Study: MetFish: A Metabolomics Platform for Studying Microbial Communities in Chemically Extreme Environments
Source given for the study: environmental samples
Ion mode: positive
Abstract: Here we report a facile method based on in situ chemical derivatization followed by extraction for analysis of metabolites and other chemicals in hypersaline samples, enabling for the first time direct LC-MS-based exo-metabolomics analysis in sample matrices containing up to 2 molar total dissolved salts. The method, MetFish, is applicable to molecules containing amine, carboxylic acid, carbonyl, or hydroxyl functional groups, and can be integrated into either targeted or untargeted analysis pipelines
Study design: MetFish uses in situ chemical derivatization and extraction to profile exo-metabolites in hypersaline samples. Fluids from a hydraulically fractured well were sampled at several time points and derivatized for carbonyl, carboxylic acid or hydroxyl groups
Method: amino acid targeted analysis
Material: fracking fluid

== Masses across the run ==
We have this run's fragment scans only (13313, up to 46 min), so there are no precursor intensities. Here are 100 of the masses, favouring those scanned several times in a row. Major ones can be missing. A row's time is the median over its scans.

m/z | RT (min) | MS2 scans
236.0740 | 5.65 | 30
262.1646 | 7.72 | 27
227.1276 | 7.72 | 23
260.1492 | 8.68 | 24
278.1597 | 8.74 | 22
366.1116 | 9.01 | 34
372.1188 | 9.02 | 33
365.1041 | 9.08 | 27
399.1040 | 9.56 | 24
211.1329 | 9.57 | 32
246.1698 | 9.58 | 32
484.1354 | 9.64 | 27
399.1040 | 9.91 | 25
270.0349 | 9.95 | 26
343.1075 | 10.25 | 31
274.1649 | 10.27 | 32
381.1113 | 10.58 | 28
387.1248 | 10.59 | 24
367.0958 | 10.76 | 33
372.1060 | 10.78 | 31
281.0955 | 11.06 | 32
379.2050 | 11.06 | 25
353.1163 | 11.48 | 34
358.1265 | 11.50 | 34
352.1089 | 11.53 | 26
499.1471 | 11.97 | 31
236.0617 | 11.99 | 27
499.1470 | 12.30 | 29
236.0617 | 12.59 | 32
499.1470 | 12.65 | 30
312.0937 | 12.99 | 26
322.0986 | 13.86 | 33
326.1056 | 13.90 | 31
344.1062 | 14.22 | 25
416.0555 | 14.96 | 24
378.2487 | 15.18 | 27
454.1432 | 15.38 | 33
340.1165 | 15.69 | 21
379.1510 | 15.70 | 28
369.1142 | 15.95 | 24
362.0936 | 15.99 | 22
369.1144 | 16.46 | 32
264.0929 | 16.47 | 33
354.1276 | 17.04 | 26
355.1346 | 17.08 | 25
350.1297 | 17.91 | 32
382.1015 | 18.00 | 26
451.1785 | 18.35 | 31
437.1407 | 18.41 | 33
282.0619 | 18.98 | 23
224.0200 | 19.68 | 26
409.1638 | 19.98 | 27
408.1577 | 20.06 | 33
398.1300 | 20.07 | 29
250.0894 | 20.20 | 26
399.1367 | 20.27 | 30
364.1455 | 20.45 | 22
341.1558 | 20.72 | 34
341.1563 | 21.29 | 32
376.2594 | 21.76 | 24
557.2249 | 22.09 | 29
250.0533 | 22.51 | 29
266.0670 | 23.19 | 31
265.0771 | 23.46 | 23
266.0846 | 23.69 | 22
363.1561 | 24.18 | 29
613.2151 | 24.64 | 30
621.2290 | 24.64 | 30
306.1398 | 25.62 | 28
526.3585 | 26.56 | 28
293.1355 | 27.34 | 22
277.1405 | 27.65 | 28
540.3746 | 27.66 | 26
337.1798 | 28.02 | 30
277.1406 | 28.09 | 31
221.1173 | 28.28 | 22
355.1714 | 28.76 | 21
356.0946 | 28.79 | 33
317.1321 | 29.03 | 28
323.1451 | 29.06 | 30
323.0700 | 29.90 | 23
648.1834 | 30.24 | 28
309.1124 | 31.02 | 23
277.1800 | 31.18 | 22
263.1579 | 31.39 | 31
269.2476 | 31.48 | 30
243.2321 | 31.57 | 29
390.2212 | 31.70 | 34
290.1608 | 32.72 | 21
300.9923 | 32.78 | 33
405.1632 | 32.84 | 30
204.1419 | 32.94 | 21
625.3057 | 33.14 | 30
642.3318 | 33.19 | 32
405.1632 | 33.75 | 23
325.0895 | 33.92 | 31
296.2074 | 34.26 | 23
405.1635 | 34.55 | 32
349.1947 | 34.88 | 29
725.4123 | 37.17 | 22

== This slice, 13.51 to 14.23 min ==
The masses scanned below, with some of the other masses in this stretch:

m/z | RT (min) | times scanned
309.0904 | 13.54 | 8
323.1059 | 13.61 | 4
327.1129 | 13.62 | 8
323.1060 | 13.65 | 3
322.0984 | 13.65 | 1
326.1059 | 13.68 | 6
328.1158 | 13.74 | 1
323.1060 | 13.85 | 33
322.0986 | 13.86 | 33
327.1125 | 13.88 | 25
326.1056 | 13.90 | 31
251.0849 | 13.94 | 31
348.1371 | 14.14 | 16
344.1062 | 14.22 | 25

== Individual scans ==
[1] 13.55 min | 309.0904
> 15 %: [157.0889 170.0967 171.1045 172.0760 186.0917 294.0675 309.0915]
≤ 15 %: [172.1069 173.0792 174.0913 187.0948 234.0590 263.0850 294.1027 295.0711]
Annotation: Tentatively CN(C)c1cccc2c(S(=O)(=O)NCC(=O)O)cccc12 (C14H16N2O4S, [M+H]+). Class: Naphthalenes.
Assigned peaks: 157.0889: C11H11N+• | 172.0760: C11H10NO+ | 174.0913: C11H12NO+ | 186.0917: C12H12NO+ | 234.0590: C12H12NO2S+ (loss of C2H5NO2) | 294.0675: C13H14N2O4S+• | 309.0915: C14H17N2O4S+ (precursor)
Structure candidates for C14H16N2O4S [M+H]+, most likely first: CN(C)c1cccc2c(S(=O)(=O)NCC(=O)O)cccc12 (59%) | something else (41%)

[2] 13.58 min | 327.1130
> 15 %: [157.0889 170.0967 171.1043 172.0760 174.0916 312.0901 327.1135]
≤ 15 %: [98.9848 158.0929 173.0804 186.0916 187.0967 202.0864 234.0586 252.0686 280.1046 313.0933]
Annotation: Formula C21H14N2O2 ([M+H]+), rings plus double bonds: 16. No structure assigned.
Assigned peaks: 172.0760: C11H10NO+ | 312.0901: C20H12N2O2+• | 327.1135: C21H15N2O2+ (precursor)

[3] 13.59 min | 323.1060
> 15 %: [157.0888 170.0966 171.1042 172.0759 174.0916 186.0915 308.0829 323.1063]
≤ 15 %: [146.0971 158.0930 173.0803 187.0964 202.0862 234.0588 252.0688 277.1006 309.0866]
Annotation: Ion C15H19N2O4S+, likely [M+H]+ of C15H18N2O4S; structure open. Class: Naphthalenes.
Assigned peaks: 146.0971: C10H12N+ | 157.0888: C11H11N+• | 172.0759: C11H10NO+ | 174.0916: C11H12NO+ | 186.0915: C12H12NO+ | 202.0862: C12H12NO2+ | 234.0588: C12H12NO2S+ (loss of C3H7NO2) | 308.0829: C14H16N2O4S+• | 323.1063: C15H19N2O4S+ (precursor)
Structure candidates for C15H18N2O4S [M+H]+, most likely first: CN(C)c1cccc2c(S(=O)(=O)N(C)CC(=O)O)cccc12 (40%) | CC(NS(=O)(=O)c1cccc2c(N(C)C)cccc12)C(=O)O (19%) | something else (41%)

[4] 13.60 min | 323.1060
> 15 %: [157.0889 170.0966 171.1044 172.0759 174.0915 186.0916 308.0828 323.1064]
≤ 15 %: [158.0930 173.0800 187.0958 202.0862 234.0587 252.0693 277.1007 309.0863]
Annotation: Ion C15H19N2O4S+, likely [M+H]+ of C15H18N2O4S; structure open. Class: Naphthalenes.
Assigned peaks: 157.0889: C11H11N+• | 172.0759: C11H10NO+ | 174.0915: C11H12NO+ | 186.0916: C12H12NO+ | 202.0862: C12H12NO2+ | 234.0587: C12H12NO2S+ (loss of C3H7NO2) | 252.0693: C12H14NO3S+ (loss of C3H5NO) | 277.1007: C14H17N2O2S+ (loss of CH2O2) | 323.1064: C15H19N2O4S+ (precursor)
Structure candidates for C15H18N2O4S [M+H]+, most likely first: CN(C)c1cccc2c(S(=O)(=O)N(C)CC(=O)O)cccc12 (40%) | CC(NS(=O)(=O)c1cccc2c(N(C)C)cccc12)C(=O)O (19%) | something else (41%)

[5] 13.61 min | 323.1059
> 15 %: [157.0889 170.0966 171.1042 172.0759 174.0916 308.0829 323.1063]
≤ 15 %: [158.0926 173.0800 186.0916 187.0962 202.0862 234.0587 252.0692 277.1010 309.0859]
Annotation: Ion C15H19N2O4S+, likely [M+H]+ of C15H18N2O4S; structure open. Class: Naphthalenes.
Assigned peaks: 157.0889: C11H11N+• | 172.0759: C11H10NO+ | 174.0916: C11H12NO+ | 186.0916: C12H12NO+ | 202.0862: C12H12NO2+ | 234.0587: C12H12NO2S+ (loss of C3H7NO2) | 252.0692: C12H14NO3S+ (loss of C3H5NO) | 277.1010: C14H17N2O2S+ (loss of CH2O2) | 308.0829: C14H16N2O4S+• | 323.1063: C15H19N2O4S+ (precursor)
Structure candidates for C15H18N2O4S [M+H]+, most likely first: CN(C)c1cccc2c(S(=O)(=O)N(C)CC(=O)O)cccc12 (40%) | CC(NS(=O)(=O)c1cccc2c(N(C)C)cccc12)C(=O)O (19%) | something else (41%)

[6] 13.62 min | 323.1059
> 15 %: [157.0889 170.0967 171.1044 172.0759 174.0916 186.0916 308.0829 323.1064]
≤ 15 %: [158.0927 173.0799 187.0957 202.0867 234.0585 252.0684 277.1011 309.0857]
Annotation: Ion C15H19N2O4S+, likely [M+H]+ of C15H18N2O4S; structure open. Class: Naphthalenes.
Assigned peaks: 157.0889: C11H11N+• | 172.0759: C11H10NO+ | 174.0916: C11H12NO+ | 186.0916: C12H12NO+ | 202.0867: C12H12NO2+ | 234.0585: C12H12NO2S+ (loss of C3H7NO2) | 277.1011: C14H17N2O2S+ (loss of CH2O2) | 308.0829: C14H16N2O4S+• | 323.1064: C15H19N2O4S+ (precursor)
Structure candidates for C15H18N2O4S [M+H]+, most likely first: CN(C)c1cccc2c(S(=O)(=O)N(C)CC(=O)O)cccc12 (40%) | CC(NS(=O)(=O)c1cccc2c(N(C)C)cccc12)C(=O)O (19%) | something else (41%)

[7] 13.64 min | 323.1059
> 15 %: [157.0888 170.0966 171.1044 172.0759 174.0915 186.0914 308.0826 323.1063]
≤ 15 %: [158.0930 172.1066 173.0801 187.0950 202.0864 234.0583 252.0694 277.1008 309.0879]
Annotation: Ion C15H19N2O4S+, likely [M+H]+ of C15H18N2O4S; structure open. Class: Naphthalenes.
Assigned peaks: 157.0888: C11H11N+• | 172.0759: C11H10NO+ | 174.0915: C11H12NO+ | 186.0914: C12H12NO+ | 202.0864: C12H12NO2+ | 252.0694: C12H14NO3S+ (loss of C3H5NO) | 277.1008: C14H17N2O2S+ (loss of CH2O2) | 323.1063: C15H19N2O4S+ (precursor)
Structure candidates for C15H18N2O4S [M+H]+, most likely first: CN(C)c1cccc2c(S(=O)(=O)N(C)CC(=O)O)cccc12 (40%) | CC(NS(=O)(=O)c1cccc2c(N(C)C)cccc12)C(=O)O (19%) | something else (41%)

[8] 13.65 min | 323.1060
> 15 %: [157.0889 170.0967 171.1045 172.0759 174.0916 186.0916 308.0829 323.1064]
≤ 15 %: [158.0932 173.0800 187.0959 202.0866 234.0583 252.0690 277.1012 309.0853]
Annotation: Ion C15H19N2O4S+, likely [M+H]+ of C15H18N2O4S; structure open.
Assigned peaks: 157.0889: C11H11N+• | 172.0759: C11H10NO+ | 174.0916: C11H12NO+ | 186.0916: C12H12NO+ | 202.0866: C12H12NO2+ | 277.1012: C14H17N2O2S+ (loss of CH2O2) | 308.0829: C14H16N2O4S+• | 323.1064: C15H19N2O4S+ (precursor)
Structure candidates for C15H18N2O4S [M+H]+, most likely first: CN(C)c1cccc2c(S(=O)(=O)N(C)CC(=O)O)cccc12 (40%) | CC(NS(=O)(=O)c1cccc2c(N(C)C)cccc12)C(=O)O (19%) | something else (41%)

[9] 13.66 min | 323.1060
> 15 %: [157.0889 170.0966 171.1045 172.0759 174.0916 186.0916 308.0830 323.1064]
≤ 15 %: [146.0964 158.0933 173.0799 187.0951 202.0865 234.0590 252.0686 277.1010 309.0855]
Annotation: Ion C15H19N2O4S+, likely [M+H]+ of C15H18N2O4S; structure open. Class: Naphthalenes.
Assigned peaks: 146.0964: C10H12N+ | 157.0889: C11H11N+• | 172.0759: C11H10NO+ | 174.0916: C11H12NO+ | 186.0916: C12H12NO+ | 202.0865: C12H12NO2+ | 234.0590: C12H12NO2S+ (loss of C3H7NO2) | 277.1010: C14H17N2O2S+ (loss of CH2O2) | 308.0830: C14H16N2O4S+• | 323.1064: C15H19N2O4S+ (precursor)
Structure candidates for C15H18N2O4S [M+H]+, most likely first: CN(C)c1cccc2c(S(=O)(=O)N(C)CC(=O)O)cccc12 (40%) | CC(NS(=O)(=O)c1cccc2c(N(C)C)cccc12)C(=O)O (19%) | something else (41%)

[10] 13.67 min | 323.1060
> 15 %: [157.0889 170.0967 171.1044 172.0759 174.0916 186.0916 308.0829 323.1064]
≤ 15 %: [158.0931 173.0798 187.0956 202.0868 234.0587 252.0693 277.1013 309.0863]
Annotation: Ion C15H19N2O4S+, likely [M+H]+ of C15H18N2O4S; structure open. Class: Naphthalenes.
Assigned peaks: 157.0889: C11H11N+• | 172.0759: C11H10NO+ | 174.0916: C11H12NO+ | 186.0916: C12H12NO+ | 202.0868: C12H12NO2+ | 234.0587: C12H12NO2S+ (loss of C3H7NO2) | 252.0693: C12H14NO3S+ (loss of C3H5NO) | 277.1013: C14H17N2O2S+ (loss of CH2O2) | 308.0829: C14H16N2O4S+• | 323.1064: C15H19N2O4S+ (precursor)
Structure candidates for C15H18N2O4S [M+H]+, most likely first: CN(C)c1cccc2c(S(=O)(=O)N(C)CC(=O)O)cccc12 (40%) | CC(NS(=O)(=O)c1cccc2c(N(C)C)cccc12)C(=O)O (19%) | something else (41%)

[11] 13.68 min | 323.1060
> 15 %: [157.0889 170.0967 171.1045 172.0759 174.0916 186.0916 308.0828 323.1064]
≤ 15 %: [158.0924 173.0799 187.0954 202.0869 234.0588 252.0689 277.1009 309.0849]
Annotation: Ion C15H19N2O4S+, likely [M+H]+ of C15H18N2O4S; structure open. Class: Naphthalenes.
Assigned peaks: 157.0889: C11H11N+• | 172.0759: C11H10NO+ | 174.0916: C11H12NO+ | 186.0916: C12H12NO+ | 202.0869: C12H12NO2+ | 234.0588: C12H12NO2S+ (loss of C3H7NO2) | 277.1009: C14H17N2O2S+ (loss of CH2O2) | 323.1064: C15H19N2O4S+ (precursor)
Structure candidates for C15H18N2O4S [M+H]+, most likely first: CN(C)c1cccc2c(S(=O)(=O)N(C)CC(=O)O)cccc12 (40%) | CC(NS(=O)(=O)c1cccc2c(N(C)C)cccc12)C(=O)O (19%) | something else (41%)

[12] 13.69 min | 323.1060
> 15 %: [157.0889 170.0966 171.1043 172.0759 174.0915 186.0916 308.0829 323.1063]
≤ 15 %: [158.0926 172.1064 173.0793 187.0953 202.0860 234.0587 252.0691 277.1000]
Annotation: Ion C15H19N2O4S+, likely [M+H]+ of C15H18N2O4S; structure open. Class: Naphthalenes.
Assigned peaks: 157.0889: C11H11N+• | 172.0759: C11H10NO+ | 174.0915: C11H12NO+ | 186.0916: C12H12NO+ | 234.0587: C12H12NO2S+ (loss of C3H7NO2) | 252.0691: C12H14NO3S+ (loss of C3H5NO) | 308.0829: C14H16N2O4S+• | 323.1063: C15H19N2O4S+ (precursor)
Structure candidates for C15H18N2O4S [M+H]+, most likely first: CN(C)c1cccc2c(S(=O)(=O)N(C)CC(=O)O)cccc12 (40%) | CC(NS(=O)(=O)c1cccc2c(N(C)C)cccc12)C(=O)O (19%) | something else (41%)

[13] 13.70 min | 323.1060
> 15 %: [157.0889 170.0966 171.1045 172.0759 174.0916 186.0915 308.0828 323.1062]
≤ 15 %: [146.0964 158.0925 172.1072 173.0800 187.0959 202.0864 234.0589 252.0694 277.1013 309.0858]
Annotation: Ion C15H19N2O4S+, likely [M+H]+ of C15H18N2O4S; structure open. Class: Naphthalenes.
Assigned peaks: 146.0964: C10H12N+ | 157.0889: C11H11N+• | 172.0759: C11H10NO+ | 174.0916: C11H12NO+ | 186.0915: C12H12NO+ | 202.0864: C12H12NO2+ | 234.0589: C12H12NO2S+ (loss of C3H7NO2) | 252.0694: C12H14NO3S+ (loss of C3H5NO) | 277.1013: C14H17N2O2S+ (loss of CH2O2) | 323.1062: C15H19N2O4S+ (precursor)
Structure candidates for C15H18N2O4S [M+H]+, most likely first: CN(C)c1cccc2c(S(=O)(=O)N(C)CC(=O)O)cccc12 (40%) | CC(NS(=O)(=O)c1cccc2c(N(C)C)cccc12)C(=O)O (19%) | something else (41%)

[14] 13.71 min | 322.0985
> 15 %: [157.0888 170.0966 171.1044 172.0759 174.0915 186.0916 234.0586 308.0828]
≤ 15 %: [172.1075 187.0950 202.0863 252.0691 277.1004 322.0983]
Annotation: Candidate ion formulas, none certain: C18H13FN3O2+ 0.17.

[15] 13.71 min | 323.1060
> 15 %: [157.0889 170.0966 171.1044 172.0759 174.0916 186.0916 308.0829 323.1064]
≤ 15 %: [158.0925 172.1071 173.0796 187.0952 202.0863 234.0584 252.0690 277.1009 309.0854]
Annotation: Ion C15H19N2O4S+, likely [M+H]+ of C15H18N2O4S; structure open. Class: Naphthalenes.
Assigned peaks: 157.0889: C11H11N+• | 172.0759: C11H10NO+ | 174.0916: C11H12NO+ | 186.0916: C12H12NO+ | 202.0863: C12H12NO2+ | 234.0584: C12H12NO2S+ (loss of C3H7NO2) | 252.0690: C12H14NO3S+ (loss of C3H5NO) | 277.1009: C14H17N2O2S+ (loss of CH2O2) | 308.0829: C14H16N2O4S+• | 323.1064: C15H19N2O4S+ (precursor)
Structure candidates for C15H18N2O4S [M+H]+, most likely first: CN(C)c1cccc2c(S(=O)(=O)N(C)CC(=O)O)cccc12 (40%) | CC(NS(=O)(=O)c1cccc2c(N(C)C)cccc12)C(=O)O (19%) | something else (41%)

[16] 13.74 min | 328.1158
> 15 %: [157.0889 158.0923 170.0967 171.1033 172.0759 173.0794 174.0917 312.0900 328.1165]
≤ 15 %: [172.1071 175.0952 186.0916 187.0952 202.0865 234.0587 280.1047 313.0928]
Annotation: Tentative composition C16H19NNaO5+.
Assigned peaks: 157.0889: C11H11N+• | 172.0759: C11H10NO+ | 174.0917: C11H12NO+ | 186.0916: C12H12NO+ | 202.0865: C12H12NO2+ | 328.1165: C16H19NNaO5+ (precursor)

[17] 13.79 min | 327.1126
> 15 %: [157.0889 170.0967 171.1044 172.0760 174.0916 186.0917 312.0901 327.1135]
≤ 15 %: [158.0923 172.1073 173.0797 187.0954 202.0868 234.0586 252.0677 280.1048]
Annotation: Candidate ion formulas, none certain: C13H19N4O4S+ 0.65; C21H15N2O2+ 0.19. The first would be C13H18N4O4S as [M+H]+. If C13H19N4O4S+: assigned ions: 234.0586 C12H12NO2S+, 202.0868 C12H12NO2+, 186.0917 C12H12NO+, 174.0916 C11H12NO+, 172.0760 C11H10NO+.

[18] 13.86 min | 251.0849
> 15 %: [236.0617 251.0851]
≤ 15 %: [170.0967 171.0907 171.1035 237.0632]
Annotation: Likely Dansylamide, CN(C)c1cccc2c(S(N)(=O)=O)cccc12 (C12H14N2O2S, [M+H]+). Class: Naphthalenes.
Assigned peaks: 236.0617: C11H12N2O2S+• | 251.0851: C12H15N2O2S+ (precursor)
Structure candidates for C12H14N2O2S [M+H]+, most likely first: Dansylamide, CN(C)c1cccc2c(S(N)(=O)=O)cccc12 (78%) | something else (22%)

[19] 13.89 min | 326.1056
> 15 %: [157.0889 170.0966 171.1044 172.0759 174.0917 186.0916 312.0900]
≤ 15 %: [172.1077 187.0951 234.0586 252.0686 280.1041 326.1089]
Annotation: Ion C15H20NO5S+, likely [M+H]+ of C15H19NO5S; structure open.
Assigned peaks: 157.0889: C11H11N+• | 172.0759: C11H10NO+ | 174.0917: C11H12NO+ | 186.0916: C12H12NO+ | 234.0586: C12H12NO2S+ (loss of C3H8O3) | 326.1089: C15H20NO5S+ (precursor)
Structure candidates for C15H19NO5S [M+H]+, most likely first: CN(C)c1cccc2c(S(=O)(=O)OCC(O)CO)cccc12 (in silico) (13%) | something else (87%)

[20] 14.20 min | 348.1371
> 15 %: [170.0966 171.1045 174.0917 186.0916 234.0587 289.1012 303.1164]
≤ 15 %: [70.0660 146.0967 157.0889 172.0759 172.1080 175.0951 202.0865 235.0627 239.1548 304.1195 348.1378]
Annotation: [M+H]+ of C17H21N3O3S; a weak lead is CN(C)c1cccc2c(S(=O)(=O)N3CCCC3C(N)=O)cccc12 or something close to it. Class: Naphthalenes.
Assigned peaks: 70.0660: C4H8N+ | 146.0967: C10H12N+ | 172.0759: C11H10NO+ | 174.0917: C11H12NO+ | 186.0916: C12H12NO+ | 202.0865: C12H12NO2+ | 234.0587: C12H12NO2S+ | 239.1548: C16H19N2+ | 289.1012: C15H17N2O2S+ (loss of C2H5NO) | 348.1378: C17H22N3O3S+ (precursor)
Structure candidates for C17H21N3O3S [M+H]+, most likely first: CN(C)c1cccc2c(S(=O)(=O)N3CCCC3C(N)=O)cccc12 (27%) | something else (73%)

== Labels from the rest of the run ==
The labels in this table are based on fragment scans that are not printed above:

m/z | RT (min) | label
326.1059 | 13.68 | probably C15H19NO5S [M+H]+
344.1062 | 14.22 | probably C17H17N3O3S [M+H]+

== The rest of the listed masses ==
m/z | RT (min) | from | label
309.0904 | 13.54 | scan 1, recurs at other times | tentatively CN(C)c1cccc2c(S(=O)(=O)NCC(=O)O)cccc12, C14H16N2O4S [M+H]+ (perhaps background, or a peak's tail)
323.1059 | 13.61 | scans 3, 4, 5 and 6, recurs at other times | probably C15H18N2O4S [M+H]+ (perhaps background, or a peak's tail)
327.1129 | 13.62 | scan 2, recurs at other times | probably C21H14N2O2 [M+H]+ (perhaps background, or a peak's tail)
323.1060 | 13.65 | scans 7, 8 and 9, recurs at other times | probably C15H18N2O4S [M+H]+ (perhaps background, or a peak's tail)
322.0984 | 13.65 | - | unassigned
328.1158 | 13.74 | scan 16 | tentatively C16H19NNaO5+
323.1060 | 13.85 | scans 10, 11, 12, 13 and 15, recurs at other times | probably C15H18N2O4S [M+H]+ (perhaps background, or a peak's tail)
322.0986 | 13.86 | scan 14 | unassigned
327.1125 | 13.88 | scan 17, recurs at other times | unassigned (perhaps background, or a peak's tail)
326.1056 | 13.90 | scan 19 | probably C15H19NO5S [M+H]+
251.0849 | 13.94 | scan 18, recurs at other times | likely Dansylamide, C12H14N2O2S [M+H]+ (perhaps background, or a peak's tail)
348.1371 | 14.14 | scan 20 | tentatively CN(C)c1cccc2c(S(=O)(=O)N3CCCC3C(N)=O)cccc12 or an isomer, C17H21N3O3S [M+H]+